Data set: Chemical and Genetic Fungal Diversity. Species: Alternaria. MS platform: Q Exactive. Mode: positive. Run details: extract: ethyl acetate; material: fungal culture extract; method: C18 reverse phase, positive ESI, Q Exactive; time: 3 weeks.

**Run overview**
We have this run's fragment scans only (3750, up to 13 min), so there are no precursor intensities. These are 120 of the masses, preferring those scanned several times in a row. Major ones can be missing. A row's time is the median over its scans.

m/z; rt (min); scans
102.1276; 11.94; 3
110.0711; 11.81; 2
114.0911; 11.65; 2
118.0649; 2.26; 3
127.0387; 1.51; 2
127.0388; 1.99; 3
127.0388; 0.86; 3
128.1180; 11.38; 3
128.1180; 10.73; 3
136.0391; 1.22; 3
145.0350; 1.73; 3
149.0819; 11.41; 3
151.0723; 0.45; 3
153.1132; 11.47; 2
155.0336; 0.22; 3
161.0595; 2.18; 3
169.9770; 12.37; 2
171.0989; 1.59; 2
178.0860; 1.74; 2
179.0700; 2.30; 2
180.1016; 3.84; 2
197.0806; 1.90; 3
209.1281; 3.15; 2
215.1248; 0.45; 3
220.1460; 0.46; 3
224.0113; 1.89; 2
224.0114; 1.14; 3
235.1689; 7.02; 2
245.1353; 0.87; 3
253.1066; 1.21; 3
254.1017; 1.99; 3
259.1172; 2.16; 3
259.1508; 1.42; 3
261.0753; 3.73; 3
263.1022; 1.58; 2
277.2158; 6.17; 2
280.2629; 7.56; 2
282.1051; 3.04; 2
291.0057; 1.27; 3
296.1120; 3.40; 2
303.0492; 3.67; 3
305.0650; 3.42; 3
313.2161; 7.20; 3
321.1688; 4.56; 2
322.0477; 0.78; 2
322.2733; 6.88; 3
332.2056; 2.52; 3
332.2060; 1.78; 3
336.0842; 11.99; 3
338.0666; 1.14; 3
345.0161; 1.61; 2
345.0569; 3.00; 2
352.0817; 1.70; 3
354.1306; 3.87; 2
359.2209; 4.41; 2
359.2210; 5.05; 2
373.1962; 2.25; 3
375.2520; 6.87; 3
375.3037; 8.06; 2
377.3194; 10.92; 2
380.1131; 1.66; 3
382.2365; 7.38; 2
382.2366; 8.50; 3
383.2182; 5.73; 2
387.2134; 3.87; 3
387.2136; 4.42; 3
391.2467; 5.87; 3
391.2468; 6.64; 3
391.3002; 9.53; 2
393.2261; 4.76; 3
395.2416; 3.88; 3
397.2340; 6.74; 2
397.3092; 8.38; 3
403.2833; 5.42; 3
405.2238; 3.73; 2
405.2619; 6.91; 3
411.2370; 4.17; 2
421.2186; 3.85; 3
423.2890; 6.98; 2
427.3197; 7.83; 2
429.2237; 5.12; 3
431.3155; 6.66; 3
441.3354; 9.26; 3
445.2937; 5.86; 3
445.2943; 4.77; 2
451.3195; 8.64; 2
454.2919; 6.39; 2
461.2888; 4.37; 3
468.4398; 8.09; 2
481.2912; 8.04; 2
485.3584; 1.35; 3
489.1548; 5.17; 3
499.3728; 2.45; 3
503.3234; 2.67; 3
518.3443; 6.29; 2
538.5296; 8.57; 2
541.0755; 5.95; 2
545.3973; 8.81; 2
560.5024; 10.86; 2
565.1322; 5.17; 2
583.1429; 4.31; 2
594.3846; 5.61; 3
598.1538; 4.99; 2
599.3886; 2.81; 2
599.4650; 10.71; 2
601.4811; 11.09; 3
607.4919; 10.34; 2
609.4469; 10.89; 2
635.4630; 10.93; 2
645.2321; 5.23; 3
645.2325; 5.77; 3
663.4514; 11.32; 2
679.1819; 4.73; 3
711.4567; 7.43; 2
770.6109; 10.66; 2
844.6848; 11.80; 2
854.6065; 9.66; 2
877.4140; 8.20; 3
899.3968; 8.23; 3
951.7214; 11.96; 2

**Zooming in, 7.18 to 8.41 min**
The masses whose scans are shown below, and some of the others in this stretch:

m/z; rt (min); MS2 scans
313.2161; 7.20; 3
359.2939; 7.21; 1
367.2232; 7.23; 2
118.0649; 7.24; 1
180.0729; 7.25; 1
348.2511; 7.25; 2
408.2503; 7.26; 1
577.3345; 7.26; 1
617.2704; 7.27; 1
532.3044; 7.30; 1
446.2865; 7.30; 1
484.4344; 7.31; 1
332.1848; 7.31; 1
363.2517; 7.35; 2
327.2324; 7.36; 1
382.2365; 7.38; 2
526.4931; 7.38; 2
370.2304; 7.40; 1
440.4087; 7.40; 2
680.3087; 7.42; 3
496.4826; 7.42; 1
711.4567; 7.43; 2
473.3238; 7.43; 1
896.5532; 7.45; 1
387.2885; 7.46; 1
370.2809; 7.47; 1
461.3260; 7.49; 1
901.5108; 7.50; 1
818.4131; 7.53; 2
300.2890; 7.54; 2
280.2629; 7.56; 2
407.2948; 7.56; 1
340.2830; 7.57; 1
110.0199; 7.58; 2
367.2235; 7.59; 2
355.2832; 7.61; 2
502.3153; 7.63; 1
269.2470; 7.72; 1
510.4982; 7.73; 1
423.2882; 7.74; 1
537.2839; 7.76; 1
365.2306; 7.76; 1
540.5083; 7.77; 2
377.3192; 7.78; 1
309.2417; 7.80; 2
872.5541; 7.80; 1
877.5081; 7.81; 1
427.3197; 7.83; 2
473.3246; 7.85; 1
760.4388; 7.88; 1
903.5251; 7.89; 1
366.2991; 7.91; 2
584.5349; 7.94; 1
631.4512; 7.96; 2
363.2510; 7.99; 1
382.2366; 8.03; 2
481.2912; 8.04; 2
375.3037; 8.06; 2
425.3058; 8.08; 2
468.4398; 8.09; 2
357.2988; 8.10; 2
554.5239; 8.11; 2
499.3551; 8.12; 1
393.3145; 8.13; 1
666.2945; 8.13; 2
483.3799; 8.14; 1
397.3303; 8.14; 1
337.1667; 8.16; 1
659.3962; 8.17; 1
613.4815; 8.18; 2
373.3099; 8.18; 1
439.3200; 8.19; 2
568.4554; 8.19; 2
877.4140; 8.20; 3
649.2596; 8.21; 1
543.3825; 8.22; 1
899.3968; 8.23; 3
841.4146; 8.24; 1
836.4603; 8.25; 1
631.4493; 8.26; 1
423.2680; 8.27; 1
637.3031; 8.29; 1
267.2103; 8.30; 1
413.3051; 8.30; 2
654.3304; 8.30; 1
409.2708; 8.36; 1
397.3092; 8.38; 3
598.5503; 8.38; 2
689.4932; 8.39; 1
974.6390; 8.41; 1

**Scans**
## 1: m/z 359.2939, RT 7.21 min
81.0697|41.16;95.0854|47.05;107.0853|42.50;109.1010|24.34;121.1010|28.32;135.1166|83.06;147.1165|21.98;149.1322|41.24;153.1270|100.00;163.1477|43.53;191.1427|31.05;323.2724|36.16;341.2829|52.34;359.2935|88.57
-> Ion formula C24H39O2+; adduct and structure open.
Peaks: 81.0697 C6H9+; 95.0854 C7H11+; 107.0853 C8H11+; 109.1010 C8H13+; 135.1166 C10H15+; 147.1165 C11H15+; 149.1322 C11H17+; 153.1270 C10H17O+; 163.1477 C12H19+; 191.1427 C13H19O+; 323.2724 C24H35+ loss of 2 H2O; 341.2829 C24H37O+ loss of H2O; 359.2935 C24H39O2+ (precursor)

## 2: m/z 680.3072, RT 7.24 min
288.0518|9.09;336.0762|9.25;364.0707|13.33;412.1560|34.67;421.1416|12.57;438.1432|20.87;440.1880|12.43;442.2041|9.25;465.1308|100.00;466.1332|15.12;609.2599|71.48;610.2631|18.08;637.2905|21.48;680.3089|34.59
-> No confident formula. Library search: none.

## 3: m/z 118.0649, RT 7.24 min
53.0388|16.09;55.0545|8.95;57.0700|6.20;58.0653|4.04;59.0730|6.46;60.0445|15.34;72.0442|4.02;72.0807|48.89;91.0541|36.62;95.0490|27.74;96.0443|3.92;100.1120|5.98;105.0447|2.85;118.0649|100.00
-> Best ion formula, uncertain: C8H8N+.

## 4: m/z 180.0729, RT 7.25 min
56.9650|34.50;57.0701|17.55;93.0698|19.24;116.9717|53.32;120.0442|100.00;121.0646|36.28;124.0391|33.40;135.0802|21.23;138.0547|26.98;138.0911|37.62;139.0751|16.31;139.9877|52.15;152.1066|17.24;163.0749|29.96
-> Low-mass fragments fit 57.0701 C4H9+. No confident formula. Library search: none.

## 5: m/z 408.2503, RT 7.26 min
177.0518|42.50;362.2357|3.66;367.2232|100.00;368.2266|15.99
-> C24H35NNaO3+; most likely C24H35NO3 as [M+Na]+. No structure assigned. This ion alone may not settle the call.
Peaks: 177.0518 C8H10NaO3+; 367.2232 C22H32NaO3+ loss of C2H3N

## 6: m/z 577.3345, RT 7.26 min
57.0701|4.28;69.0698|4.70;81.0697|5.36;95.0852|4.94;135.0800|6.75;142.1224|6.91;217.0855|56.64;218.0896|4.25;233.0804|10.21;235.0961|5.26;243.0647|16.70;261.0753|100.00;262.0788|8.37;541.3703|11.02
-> Best ion formula, uncertain: C30H50NaO9+. This scan alone may not settle the call.
Peaks: 57.0701 C4H9+; 69.0698 C5H9+; 81.0697 C6H9+; 95.0852 C7H11+; 135.0800 C9H11O+; 217.0855 C13H13O3+; 233.0804 C13H13O4+; 235.0961 C13H15O4+; 243.0647 C14H11O4+; 261.0753 C14H13O5+

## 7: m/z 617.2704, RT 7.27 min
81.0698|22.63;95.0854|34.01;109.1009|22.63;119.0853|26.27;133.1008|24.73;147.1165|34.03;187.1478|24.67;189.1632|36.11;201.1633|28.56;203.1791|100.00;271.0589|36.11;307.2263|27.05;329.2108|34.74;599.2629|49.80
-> Best ion formula, uncertain: C34H42NaO9+. This ion alone may not settle the call.
Peaks: 81.0698 C6H9+; 95.0854 C7H11+; 109.1009 C8H13+; 119.0853 C9H11+; 133.1008 C10H13+; 147.1165 C11H15+; 187.1478 C14H19+; 189.1632 C14H21+; 201.1633 C15H21+; 203.1791 C15H23+; 271.0589 C15H11O5+; 307.2263 C19H31O3+; 329.2108 C21H29O3+

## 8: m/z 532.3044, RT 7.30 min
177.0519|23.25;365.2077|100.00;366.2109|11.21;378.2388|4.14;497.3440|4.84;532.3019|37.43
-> Best ion formula, uncertain: C31H43NNaO5+. This ion alone may not settle the call.
Peaks: 177.0519 C8H10NaO3+; 365.2077 C22H30NaO3+; 378.2388 C23H33NNaO2+; 532.3019 C31H43NNaO5+ (precursor)

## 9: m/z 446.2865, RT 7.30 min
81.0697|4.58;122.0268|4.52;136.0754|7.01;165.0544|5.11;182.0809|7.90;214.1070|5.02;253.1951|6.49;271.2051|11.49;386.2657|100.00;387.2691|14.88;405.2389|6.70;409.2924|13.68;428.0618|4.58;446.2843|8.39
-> Precursor loses C2H4O2 to 386.2657. Low-mass fragments fit 136.0754 C8H10NO+. No confident formula. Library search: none.

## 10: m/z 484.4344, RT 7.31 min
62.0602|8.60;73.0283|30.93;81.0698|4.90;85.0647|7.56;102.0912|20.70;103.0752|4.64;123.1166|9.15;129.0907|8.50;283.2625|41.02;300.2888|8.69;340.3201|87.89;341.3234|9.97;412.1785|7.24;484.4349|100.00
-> Best ion formula, uncertain: C29H58NO4+.
Peaks: 62.0602 C2H8NO+; 73.0283 C3H5O2+; 81.0698 C6H9+; 85.0647 C5H9O+; 102.0912 C5H12NO+; 103.0752 C5H11O2+; 123.1166 C9H15+; 129.0907 C7H13O2+; 283.2625 C18H35O2+; 300.2888 C18H38NO2+; 340.3201 C21H42NO2+; 484.4349 C29H58NO4+ (precursor)

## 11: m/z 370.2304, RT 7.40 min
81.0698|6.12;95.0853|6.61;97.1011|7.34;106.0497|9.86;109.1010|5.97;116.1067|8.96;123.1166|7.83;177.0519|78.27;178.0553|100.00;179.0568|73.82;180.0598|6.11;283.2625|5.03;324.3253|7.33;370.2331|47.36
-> Low-mass fragments fit 123.1166 C9H15+, 116.1067 C6H14NO+, 109.1010 C8H13+, 106.0497 C3H8NO3+, 97.1011 C7H13+, 95.0853 C7H11+, 81.0698 C6H9+. No confident formula. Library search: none.

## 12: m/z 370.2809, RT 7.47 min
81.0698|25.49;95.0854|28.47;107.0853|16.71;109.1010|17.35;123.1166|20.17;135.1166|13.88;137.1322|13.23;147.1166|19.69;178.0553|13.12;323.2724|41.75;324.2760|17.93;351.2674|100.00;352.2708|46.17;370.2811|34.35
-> Best ion formula, uncertain: C25H37O2+. The selected precursor is its M+1 isotope peak.

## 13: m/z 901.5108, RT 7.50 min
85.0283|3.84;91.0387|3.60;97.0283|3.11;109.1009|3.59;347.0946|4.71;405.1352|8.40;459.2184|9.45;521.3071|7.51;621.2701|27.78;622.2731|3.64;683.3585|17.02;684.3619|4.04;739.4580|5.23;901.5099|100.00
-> C44H78NaO17+; most likely C44H78O17 as [M+Na]+. No structure assigned. This ion alone may not settle the call.
Peaks: 85.0283 C4H5O2+; 91.0387 C3H7O3+; 97.0283 C5H5O2+; 109.1009 C8H13+; 347.0946 C12H20NaO10+; 405.1352 C15H26NaO11+; 459.2184 C20H36NaO10+; 521.3071 C27H46NaO8+; 621.2701 C26H46NaO15+; 683.3585 C33H56NaO13+; 739.4580 C38H68NaO12+; 901.5099 C44H78NaO17+ (precursor)

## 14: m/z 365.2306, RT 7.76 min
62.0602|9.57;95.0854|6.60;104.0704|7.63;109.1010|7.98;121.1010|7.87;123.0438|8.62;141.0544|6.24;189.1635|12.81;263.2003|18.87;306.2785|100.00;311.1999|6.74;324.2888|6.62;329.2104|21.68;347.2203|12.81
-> C21H33O5+; most likely C21H32O5 as [M+H]+. No structure assigned. Some main peaks are unassigned, so the spectrum may be mixed.

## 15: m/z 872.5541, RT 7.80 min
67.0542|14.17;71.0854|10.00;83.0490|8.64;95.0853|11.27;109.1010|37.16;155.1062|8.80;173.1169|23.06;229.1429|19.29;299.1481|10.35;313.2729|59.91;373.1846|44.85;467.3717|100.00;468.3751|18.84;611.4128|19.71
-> Low-mass fragments fit 173.1169 C9H17O3+, 155.1062 C9H15O2+, 109.1010 C8H13+, 95.0853 C7H11+, 83.0490 C5H7O+, 71.0854 C5H11+, 67.0542 C5H7+. No confident formula. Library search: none.

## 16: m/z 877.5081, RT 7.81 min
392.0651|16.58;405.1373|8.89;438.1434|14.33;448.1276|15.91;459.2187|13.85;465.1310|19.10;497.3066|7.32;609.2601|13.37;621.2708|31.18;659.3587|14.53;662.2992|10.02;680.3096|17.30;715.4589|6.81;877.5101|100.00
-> No confident formula. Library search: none.

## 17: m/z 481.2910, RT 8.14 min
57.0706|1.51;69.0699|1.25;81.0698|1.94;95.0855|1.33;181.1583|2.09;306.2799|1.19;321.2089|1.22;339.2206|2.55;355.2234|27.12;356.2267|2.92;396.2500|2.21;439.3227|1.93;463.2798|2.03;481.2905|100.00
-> C28H42NaO5+; most likely C28H42O5 as [M+Na]+. No structure assigned. This scan alone may not settle the call.
Peaks: 57.0706 C4H9+; 69.0699 C5H9+; 81.0698 C6H9+; 95.0855 C7H11+; 181.1583 C12H21O+; 355.2234 C21H32NaO3+; 463.2798 C28H40NaO4+ loss of H2O; 481.2905 C28H42NaO5+ (precursor)

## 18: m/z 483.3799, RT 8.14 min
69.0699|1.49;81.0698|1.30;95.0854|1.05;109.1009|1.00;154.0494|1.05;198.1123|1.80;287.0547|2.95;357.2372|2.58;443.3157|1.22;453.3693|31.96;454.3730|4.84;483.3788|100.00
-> Best ion formula, uncertain: C30H52NaO3+. This scan alone may not settle the call.
Peaks: 69.0699 C5H9+; 81.0698 C6H9+; 453.3693 C29H50NaO2+ loss of CH2O; 483.3788 C30H52NaO3+ (precursor)

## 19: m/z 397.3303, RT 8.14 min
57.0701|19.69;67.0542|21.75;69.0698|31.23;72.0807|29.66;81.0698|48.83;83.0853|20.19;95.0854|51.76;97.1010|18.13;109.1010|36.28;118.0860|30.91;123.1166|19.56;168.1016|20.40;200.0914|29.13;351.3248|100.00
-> Best ion formula, uncertain: C24H45O4+.
Peaks: 57.0701 C4H9+; 67.0542 C5H7+; 69.0698 C5H9+; 81.0698 C6H9+; 83.0853 C6H11+; 95.0854 C7H11+; 97.1010 C7H13+; 109.1010 C8H13+; 123.1166 C9H15+; 351.3248 C23H43O2+ loss of CH2O2

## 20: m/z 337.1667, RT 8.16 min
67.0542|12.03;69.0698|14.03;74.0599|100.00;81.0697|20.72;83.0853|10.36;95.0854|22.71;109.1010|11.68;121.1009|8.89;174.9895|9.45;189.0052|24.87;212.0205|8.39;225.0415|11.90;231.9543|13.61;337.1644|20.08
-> Likely nickel adduct ion: NiC18H31O2+. This scan alone may not settle the call.

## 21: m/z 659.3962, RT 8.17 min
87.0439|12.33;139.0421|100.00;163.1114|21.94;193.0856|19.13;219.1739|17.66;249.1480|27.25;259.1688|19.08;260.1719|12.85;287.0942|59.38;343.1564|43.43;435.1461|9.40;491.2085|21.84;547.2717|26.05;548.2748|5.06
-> C38H59O7S+; most likely C38H58O7S as [M+H]+. No structure assigned.
Possible structures for C38H58O7S [M+H]+ (probability): CC(C)(C)c1cc(CCC(=O)OCCS(=O)CCOC(=O)CCc2cc(C(C)(C)C)c(O)c(C(C)(C)C)c2)cc(C(C)(C)C)c1O (in silico) 0.18; something else 0.82
Peaks: 87.0439 C4H7O2+; 139.0421 C4H11O3S+; 163.1114 C11H15O+; 193.0856 C11H13O3+; 219.1739 C15H23O+; 249.1480 C15H21O3+; 259.1688 C17H23O2+; 287.0942 C13H19O5S+; 343.1564 C17H27O5S+; 435.1461 C22H27O7S+; 491.2085 C26H35O7S+; 547.2717 C30H43O7S+

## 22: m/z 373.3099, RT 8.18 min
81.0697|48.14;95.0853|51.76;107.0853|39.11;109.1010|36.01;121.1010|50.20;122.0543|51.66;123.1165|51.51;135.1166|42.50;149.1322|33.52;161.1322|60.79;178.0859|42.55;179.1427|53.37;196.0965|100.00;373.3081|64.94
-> Ion formula C25H41O2+; adduct and structure open.
Peaks: 81.0697 C6H9+; 95.0853 C7H11+; 107.0853 C8H11+; 109.1010 C8H13+; 123.1165 C9H15+; 135.1166 C10H15+; 149.1322 C11H17+; 161.1322 C12H17+; 179.1427 C12H19O+; 373.3081 C25H41O2+ (precursor)

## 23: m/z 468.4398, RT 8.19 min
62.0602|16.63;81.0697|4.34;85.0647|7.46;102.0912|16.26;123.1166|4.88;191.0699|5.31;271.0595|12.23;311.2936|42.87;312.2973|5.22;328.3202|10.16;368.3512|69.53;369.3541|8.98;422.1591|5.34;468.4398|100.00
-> [M+H]+ of C29H57NO3; a weak lead is CCCCCCCCCCCCCCCCCC(=O)OCCN1C(C)(C)CC(O)CC1(C)C or something close to it.
Peaks: 62.0602 C2H8NO+; 81.0697 C6H9+; 85.0647 C5H9O+; 102.0912 C5H12NO+; 123.1166 C9H15+; 311.2936 C20H39O2+; 328.3202 C20H42NO2+; 368.3512 C23H46NO2+; 468.4398 C29H58NO3+ (precursor)

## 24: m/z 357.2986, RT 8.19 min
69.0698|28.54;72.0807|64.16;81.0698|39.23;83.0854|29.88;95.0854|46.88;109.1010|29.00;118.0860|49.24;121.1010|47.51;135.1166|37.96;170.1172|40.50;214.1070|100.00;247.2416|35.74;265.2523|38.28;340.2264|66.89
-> Ion formula C21H41O4+; adduct and structure open.
Peaks: 69.0698 C5H9+; 81.0698 C6H9+; 83.0854 C6H11+; 95.0854 C7H11+; 109.1010 C8H13+; 135.1166 C10H15+; 247.2416 C18H31+; 265.2523 C18H33O+ loss of C3H8O3

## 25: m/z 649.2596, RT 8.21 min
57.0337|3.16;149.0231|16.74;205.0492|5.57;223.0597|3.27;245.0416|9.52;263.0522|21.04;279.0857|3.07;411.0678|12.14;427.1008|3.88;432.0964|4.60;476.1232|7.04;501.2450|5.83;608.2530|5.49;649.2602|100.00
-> Best ion formula, uncertain: C34H42NaO11+.
Peaks: 57.0337 C3H5O+; 149.0231 C8H5O3+; 205.0492 C11H9O4+; 223.0597 C11H11O5+; 245.0416 C11H10NaO5+; 263.0522 C11H12NaO6+; 279.0857 C14H15O6+; 411.0678 C19H16NaO9+; 427.1008 C22H19O9+; 501.2450 C26H38NaO8+; 649.2602 C34H42NaO11+ (precursor)

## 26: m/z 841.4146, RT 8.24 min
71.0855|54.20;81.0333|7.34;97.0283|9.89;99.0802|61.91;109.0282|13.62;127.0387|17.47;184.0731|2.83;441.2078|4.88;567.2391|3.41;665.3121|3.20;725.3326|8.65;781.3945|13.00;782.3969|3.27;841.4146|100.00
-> Best ion formula, uncertain: C40H66NaO17+.
Peaks: 71.0855 C5H11+; 81.0333 C5H5O+; 97.0283 C5H5O2+; 99.0802 C6H11O+; 109.0282 C6H5O2+; 127.0387 C6H7O3+; 441.2078 C20H34NaO9+; 567.2391 C26H40NaO12+; 665.3121 C32H50NaO13+; 725.3326 C34H54NaO15+; 781.3945 C38H62NaO15+ loss of C2H4O2; 841.4146 C40H66NaO17+ (precursor)

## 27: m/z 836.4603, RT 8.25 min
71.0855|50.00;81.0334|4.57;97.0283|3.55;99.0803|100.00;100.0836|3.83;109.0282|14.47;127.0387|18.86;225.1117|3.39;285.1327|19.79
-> Low-mass fragments fit 127.0387 C6H7O3+, 109.0282 C6H5O2+, 99.0803 C6H11O+, 71.0855 C5H11+. No confident formula. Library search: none.

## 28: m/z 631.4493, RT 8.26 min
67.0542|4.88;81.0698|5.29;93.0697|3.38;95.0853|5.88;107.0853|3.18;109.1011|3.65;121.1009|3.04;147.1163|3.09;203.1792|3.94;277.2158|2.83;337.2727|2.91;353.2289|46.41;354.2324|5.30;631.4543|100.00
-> Low-mass fragments fit 147.1163 C11H15+, 109.1011 C8H13+, 107.0853 C8H11+, 95.0853 C7H11+, 93.0697 C7H9+, 81.0698 C6H9+, 67.0542 C5H7+. No confident formula. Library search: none.

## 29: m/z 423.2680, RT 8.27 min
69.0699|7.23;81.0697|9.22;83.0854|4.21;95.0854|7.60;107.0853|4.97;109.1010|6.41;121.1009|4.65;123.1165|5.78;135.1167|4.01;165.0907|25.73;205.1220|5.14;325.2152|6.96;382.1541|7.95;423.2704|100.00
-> Low-mass fragments fit 135.1167 C10H15+, 123.1165 C9H15+, 109.1010 C8H13+, 107.0853 C8H11+, 95.0854 C7H11+, 83.0854 C6H11+, 81.0697 C6H9+, 69.0699 C5H9+. No confident formula. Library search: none.

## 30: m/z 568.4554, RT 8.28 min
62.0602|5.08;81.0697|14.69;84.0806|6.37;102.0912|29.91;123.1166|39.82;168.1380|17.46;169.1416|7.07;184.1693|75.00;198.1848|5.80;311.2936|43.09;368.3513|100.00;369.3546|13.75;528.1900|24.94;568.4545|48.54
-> Best ion formula, uncertain: C33H62NO6+.
Peaks: 62.0602 C2H8NO+; 81.0697 C6H9+; 84.0806 C5H10N+; 102.0912 C5H12NO+; 123.1166 C9H15+; 168.1380 C10H18NO+; 184.1693 C11H22NO+; 198.1848 C12H24NO+; 311.2936 C20H39O2+; 368.3513 C23H46NO2+; 568.4545 C33H62NO6+ (precursor)

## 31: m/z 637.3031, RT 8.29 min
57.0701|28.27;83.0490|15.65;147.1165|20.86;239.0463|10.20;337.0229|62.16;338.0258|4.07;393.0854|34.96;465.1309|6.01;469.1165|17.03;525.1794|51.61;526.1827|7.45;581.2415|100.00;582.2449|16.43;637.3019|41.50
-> Best ion formula, uncertain: C33H51O8P2+.
Possible structures for C33H50O8P2 [M+H]+ (probability): CC(C)(C)c1ccc(OP2(=O)OCC3(CO2)COP(=O)(Oc2ccc(C(C)(C)C)cc2C(C)(C)C)OC3)c(C(C)(C)C)c1 0.47; something else 0.53
Peaks: 57.0701 C4H9+; 83.0490 C5H7O+; 147.1165 C11H15+; 239.0463 C11H12O4P+; 337.0229 C11H15O8P2+; 393.0854 C15H23O8P2+; 469.1165 C21H27O8P2+; 525.1794 C25H35O8P2+; 581.2415 C29H43O8P2+ loss of C4H8; 637.3019 C33H51O8P2+ (precursor)

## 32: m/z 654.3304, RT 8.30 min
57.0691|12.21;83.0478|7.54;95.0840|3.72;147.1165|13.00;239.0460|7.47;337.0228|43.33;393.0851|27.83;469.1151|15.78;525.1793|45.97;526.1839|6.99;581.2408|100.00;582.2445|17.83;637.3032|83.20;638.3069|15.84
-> [M+NH4]+ of C33H50O8P2; best candidate, uncertain: CC(C)(C)c1ccc(OP2(=O)OCC3(CO2)COP(=O)(Oc2ccc(C(C)(C)C)cc2C(C)(C)C)OC3)c(C(C)(C)C)c1.
Possible structures for C33H50O8P2 [M+NH4]+ (probability): CC(C)(C)c1ccc(OP2(=O)OCC3(CO2)COP(=O)(Oc2ccc(C(C)(C)C)cc2C(C)(C)C)OC3)c(C(C)(C)C)c1 0.64; something else 0.36
Peaks: 57.0691 C4H9+; 147.1165 C11H15+; 239.0460 C11H12O4P+; 337.0228 C11H15O8P2+; 393.0851 C15H23O8P2+; 469.1151 C21H27O8P2+; 525.1793 C25H35O8P2+; 581.2408 C29H43O8P2+ loss of C4H11N; 637.3032 C33H51O8P2+ loss of NH3

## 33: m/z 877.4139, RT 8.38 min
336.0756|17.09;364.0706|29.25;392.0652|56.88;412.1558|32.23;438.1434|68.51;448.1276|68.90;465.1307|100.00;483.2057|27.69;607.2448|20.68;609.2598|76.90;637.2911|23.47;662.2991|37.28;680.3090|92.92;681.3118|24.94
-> No confident formula. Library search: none.

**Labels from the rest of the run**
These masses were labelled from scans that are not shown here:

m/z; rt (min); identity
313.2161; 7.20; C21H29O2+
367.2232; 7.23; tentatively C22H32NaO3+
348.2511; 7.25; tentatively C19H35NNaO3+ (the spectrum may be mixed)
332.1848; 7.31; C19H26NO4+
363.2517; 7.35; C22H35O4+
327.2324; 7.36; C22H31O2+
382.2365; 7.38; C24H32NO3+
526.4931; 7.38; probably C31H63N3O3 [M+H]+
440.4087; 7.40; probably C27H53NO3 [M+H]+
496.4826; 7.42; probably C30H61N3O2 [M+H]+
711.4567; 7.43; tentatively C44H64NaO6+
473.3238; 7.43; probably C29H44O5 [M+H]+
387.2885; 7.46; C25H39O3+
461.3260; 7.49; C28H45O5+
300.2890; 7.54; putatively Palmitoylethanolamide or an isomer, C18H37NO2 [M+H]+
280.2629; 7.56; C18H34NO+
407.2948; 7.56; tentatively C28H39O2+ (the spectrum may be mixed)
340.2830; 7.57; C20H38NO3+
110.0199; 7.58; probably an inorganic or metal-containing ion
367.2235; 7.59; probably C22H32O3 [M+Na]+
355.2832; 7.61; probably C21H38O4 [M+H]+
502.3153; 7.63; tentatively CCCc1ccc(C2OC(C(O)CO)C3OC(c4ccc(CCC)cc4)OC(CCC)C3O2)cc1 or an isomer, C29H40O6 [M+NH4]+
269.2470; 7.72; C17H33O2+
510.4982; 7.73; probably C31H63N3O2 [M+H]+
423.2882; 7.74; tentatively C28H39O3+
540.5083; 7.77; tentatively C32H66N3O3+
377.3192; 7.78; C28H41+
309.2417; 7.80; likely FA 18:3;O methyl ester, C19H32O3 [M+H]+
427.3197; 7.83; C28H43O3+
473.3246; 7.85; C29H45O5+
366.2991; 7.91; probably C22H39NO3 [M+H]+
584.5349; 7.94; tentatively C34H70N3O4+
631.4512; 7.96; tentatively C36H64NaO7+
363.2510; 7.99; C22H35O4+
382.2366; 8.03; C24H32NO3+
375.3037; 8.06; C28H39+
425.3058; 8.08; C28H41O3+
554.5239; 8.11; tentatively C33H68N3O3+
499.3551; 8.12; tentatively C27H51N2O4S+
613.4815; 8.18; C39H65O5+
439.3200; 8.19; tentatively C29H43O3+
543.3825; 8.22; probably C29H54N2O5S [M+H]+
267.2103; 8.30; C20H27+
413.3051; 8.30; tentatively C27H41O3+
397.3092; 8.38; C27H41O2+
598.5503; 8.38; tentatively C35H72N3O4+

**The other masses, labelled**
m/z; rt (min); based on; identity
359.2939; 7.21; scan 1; C24H39O2+
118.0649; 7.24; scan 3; tentatively C8H8N+
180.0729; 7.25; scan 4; unknown
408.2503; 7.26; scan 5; probably C24H35NO3 [M+Na]+
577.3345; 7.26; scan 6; tentatively C30H50NaO9+
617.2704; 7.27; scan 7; tentatively C34H42NaO9+
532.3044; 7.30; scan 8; tentatively C31H43NNaO5+
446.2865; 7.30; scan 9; unknown
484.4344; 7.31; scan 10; tentatively C29H58NO4+
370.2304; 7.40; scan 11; unknown
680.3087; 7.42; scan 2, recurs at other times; unknown (perhaps background, or a peak's tail)
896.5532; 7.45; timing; probably [M+NH4]+ of the molecule that gives 901.5108 (C44H78O17)
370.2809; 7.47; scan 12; perhaps an isotope peak of C25H37O2+
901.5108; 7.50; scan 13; probably C44H78O17 [M+Na]+
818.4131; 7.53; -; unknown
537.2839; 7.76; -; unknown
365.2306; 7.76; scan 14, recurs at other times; probably C21H32O5 [M+H]+ (the spectrum may be mixed) (perhaps background, or a peak's tail)
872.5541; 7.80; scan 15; unknown
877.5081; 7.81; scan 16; unknown
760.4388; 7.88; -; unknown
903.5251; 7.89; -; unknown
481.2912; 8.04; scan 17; probably C28H42O5 [M+Na]+
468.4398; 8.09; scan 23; tentatively CCCCCCCCCCCCCCCCCC(=O)OCCN1C(C)(C)CC(O)CC1(C)C or an isomer, C29H57NO3 [M+H]+, usually a lab contaminant
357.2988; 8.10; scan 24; C21H41O4+
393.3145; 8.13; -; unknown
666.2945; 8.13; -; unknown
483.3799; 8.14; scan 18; tentatively C30H52NaO3+
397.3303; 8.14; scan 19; tentatively C24H45O4+
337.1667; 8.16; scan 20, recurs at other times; probably a nickel adduct ion (perhaps background, or a peak's tail)
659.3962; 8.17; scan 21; probably C38H58O7S [M+H]+
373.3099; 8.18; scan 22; C25H41O2+
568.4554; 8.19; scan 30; tentatively C33H62NO6+
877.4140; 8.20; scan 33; unknown
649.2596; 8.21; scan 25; tentatively C34H42NaO11+
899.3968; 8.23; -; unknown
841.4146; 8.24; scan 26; tentatively C40H66NaO17+
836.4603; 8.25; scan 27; unknown
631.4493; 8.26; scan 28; unknown
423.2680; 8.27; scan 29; unknown
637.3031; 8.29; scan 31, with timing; probably [M+H]+ of the molecule that gives 654.3304 (C33H50O8P2), usually a lab contaminant
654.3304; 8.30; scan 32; tentatively CC(C)(C)c1ccc(OP2(=O)OCC3(CO2)COP(=O)(Oc2ccc(C(C)(C)C)cc2C(C)(C)C)OC3)c(C(C)(C)C)c1, C33H50O8P2 [M+NH4]+, usually a lab contaminant
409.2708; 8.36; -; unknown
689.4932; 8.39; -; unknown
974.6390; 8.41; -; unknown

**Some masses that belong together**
- At 7.50 min, 2 masses probably come from one molecule, C44H78O17: 901.5108 [M+Na]+ and 896.5532 [M+NH4]+.
- At 8.30 min, 2 masses probably come from one molecule, tentatively CC(C)(C)c1ccc(OP2(=O)OCC3(CO2)COP(=O)(Oc2ccc(C(C)(C)C)cc2C(C)(C)C)OC3)c(C(C)(C)C)c1 (C33H50O8P2), usually a lab contaminant: 654.3304 [M+NH4]+ and 637.3031 [M+H]+.